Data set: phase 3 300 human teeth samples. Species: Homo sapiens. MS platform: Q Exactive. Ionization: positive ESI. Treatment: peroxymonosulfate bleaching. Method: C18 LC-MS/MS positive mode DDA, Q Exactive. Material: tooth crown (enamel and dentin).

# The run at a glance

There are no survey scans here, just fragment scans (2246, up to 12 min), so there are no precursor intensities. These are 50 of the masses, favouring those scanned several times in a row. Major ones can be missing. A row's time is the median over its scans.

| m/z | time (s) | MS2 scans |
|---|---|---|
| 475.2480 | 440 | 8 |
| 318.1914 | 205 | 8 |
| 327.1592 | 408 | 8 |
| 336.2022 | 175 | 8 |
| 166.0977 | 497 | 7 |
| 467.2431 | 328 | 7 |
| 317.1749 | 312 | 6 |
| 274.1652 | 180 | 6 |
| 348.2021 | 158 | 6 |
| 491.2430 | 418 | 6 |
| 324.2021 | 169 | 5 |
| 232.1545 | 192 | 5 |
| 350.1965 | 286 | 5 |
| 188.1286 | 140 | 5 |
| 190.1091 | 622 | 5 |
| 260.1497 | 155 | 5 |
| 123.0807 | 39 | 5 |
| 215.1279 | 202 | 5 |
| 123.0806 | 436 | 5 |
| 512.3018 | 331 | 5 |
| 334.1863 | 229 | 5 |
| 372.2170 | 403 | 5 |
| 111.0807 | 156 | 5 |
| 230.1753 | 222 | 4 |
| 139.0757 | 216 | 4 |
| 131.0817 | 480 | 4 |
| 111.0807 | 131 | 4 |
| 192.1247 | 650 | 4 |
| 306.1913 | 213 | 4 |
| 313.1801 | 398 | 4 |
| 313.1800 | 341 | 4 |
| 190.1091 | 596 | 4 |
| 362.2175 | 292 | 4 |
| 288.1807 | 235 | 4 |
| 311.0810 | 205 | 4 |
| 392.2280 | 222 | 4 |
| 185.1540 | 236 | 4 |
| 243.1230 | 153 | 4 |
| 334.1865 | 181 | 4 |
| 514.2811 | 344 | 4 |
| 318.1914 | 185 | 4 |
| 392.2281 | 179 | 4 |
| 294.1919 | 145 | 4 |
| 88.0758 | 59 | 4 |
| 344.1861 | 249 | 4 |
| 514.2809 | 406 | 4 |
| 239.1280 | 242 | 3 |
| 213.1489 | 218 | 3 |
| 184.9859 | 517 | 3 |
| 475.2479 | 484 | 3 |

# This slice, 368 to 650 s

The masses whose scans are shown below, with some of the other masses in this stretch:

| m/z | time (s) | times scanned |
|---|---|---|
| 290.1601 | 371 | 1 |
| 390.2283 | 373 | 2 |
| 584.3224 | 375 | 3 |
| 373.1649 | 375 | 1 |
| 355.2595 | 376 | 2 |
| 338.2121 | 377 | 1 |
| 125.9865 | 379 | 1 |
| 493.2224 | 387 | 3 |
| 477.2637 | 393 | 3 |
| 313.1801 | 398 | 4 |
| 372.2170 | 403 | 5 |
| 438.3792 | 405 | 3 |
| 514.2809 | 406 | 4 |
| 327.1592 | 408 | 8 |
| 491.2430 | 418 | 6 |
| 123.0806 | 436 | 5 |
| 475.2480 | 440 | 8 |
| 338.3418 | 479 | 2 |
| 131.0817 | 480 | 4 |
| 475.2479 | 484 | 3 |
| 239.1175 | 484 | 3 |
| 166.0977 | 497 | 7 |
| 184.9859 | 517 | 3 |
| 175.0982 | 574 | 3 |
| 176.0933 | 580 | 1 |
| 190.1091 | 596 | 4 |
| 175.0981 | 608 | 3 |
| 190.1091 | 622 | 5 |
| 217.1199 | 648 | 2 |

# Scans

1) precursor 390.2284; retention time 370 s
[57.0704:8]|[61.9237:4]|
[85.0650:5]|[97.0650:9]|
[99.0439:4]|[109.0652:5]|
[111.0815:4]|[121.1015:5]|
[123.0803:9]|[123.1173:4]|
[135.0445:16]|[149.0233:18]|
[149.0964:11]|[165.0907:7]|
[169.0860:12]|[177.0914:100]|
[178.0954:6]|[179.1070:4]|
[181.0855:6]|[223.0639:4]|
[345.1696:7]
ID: Best ion formula, uncertain: C22H32NO5+. Estimated probability 0.54.
Structure candidates for C22H28O5 [M+NH4]+, most likely first: Pyrethrin II, C=CC=CCC1=C(C)C(OC(=O)C2C(C=C(C)C(=O)OC)C2(C)C)CC1=O: 14%; other: 86%

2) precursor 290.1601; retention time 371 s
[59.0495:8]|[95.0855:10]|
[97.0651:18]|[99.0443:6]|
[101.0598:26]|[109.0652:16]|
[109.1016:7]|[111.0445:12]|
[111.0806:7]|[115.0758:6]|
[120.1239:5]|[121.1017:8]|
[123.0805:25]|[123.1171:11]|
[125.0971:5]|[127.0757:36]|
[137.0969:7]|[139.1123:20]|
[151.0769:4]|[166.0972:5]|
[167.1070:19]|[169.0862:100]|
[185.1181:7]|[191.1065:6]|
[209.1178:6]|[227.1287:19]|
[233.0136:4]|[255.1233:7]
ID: Likely formula C13H20O6 ([M+NH4]+, ion C13H24NO6+). Estimated probability 0.89.
Structure candidates for C13H20O6 [M+NH4]+, most likely first: 6,8-dioxotridecanedioic acid, O=C(O)CCCCC(=O)CC(=O)CCCCC(=O)O: 5%; CCC1CC(=O)OC(C)CC(=O)OC(C)CC(=O)O1: 3%; CC(C)(CC(=O)CC(=O)CC(C)(C)C(=O)O)C(=O)O (in silico): 3%; other: 89%

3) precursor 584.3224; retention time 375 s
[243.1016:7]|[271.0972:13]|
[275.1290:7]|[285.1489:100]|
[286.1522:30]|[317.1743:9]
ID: Best ion formula, uncertain: C33H46NO8+. Estimated probability 0.51.

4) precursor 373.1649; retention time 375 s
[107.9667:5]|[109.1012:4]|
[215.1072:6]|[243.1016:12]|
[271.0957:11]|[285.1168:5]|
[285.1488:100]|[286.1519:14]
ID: Best ion formula, uncertain: C21H25O6+. Estimated probability 0.81.

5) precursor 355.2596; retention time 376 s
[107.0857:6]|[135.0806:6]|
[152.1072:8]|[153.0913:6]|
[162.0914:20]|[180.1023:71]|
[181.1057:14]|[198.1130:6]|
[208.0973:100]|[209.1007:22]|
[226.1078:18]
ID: Likely formula C19H31NO4 ([M+NH4]+, ion C19H35N2O4+). Much of the strong signal is not assigned to this ion.

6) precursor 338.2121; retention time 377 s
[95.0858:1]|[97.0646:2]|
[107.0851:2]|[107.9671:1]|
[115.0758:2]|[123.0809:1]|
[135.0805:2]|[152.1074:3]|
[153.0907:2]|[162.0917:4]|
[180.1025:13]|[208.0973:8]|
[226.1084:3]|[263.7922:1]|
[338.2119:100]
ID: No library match. Formula: undetermined. Fragments with one fitting formula: 152.1074 C9H14NO+, 135.0805 C9H11O+, 115.0758 C6H11O2+, 97.0646 C6H9O+, 95.0858 C7H11+.

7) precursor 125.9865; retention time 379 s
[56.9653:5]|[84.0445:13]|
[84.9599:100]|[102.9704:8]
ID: Reads as calcium adduct ion (CaC3H4NO2+). Estimated probability 0.65.

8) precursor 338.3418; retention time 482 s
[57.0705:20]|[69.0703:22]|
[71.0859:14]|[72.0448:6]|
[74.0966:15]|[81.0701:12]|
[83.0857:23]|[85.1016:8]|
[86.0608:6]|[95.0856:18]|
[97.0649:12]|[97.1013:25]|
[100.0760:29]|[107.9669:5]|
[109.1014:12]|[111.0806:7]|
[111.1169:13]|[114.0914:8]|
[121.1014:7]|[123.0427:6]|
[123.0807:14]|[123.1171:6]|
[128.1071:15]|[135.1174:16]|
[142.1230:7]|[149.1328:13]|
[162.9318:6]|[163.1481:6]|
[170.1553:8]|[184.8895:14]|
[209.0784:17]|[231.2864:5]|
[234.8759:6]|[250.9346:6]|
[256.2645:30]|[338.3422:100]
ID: Likely formula C22H43NO ([M+H]+, ion C22H44NO+). Estimated probability 1.00.

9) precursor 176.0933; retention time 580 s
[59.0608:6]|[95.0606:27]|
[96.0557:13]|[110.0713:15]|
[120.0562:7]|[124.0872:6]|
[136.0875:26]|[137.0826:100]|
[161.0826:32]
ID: Composition C8H10N5+; not identified further. Estimated probability 0.92.

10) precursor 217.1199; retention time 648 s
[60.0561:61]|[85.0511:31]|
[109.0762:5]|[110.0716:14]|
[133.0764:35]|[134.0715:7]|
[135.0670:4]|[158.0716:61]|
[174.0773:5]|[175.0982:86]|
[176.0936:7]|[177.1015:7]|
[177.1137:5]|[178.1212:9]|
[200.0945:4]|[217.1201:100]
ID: Likely formula C10H12N6 ([M+H]+, ion C10H13N6+). Estimated probability 0.95.

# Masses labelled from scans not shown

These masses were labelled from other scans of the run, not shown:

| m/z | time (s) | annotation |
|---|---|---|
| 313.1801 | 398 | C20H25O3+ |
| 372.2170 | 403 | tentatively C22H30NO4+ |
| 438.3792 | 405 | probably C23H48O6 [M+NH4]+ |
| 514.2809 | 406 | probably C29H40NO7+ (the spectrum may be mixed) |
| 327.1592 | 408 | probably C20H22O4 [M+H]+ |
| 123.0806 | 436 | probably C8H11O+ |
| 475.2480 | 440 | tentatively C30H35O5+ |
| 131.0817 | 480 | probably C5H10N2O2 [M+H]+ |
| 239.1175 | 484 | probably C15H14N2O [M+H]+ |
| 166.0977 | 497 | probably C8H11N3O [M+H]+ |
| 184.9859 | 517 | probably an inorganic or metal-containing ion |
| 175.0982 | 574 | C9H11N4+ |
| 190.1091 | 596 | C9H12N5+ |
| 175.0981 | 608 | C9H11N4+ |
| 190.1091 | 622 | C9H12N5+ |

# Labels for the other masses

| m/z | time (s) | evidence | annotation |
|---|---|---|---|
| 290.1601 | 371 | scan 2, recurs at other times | probably C13H20O6 [M+NH4]+ (perhaps background, or a peak's tail) |
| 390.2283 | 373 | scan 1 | tentatively C22H32NO5+ |
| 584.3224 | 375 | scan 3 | tentatively C33H46NO8+ |
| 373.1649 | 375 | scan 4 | tentatively C21H25O6+ |
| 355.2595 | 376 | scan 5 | probably C19H31NO4 [M+NH4]+ (the spectrum may be mixed) |
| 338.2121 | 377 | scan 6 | no label |
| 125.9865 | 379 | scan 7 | probably a calcium adduct ion |
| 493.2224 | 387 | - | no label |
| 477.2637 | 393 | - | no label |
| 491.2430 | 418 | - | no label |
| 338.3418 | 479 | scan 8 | probably C22H43NO [M+H]+ |
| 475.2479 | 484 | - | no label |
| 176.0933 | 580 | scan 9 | C8H10N5+ |
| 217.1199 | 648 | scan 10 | probably C10H12N6 [M+H]+ |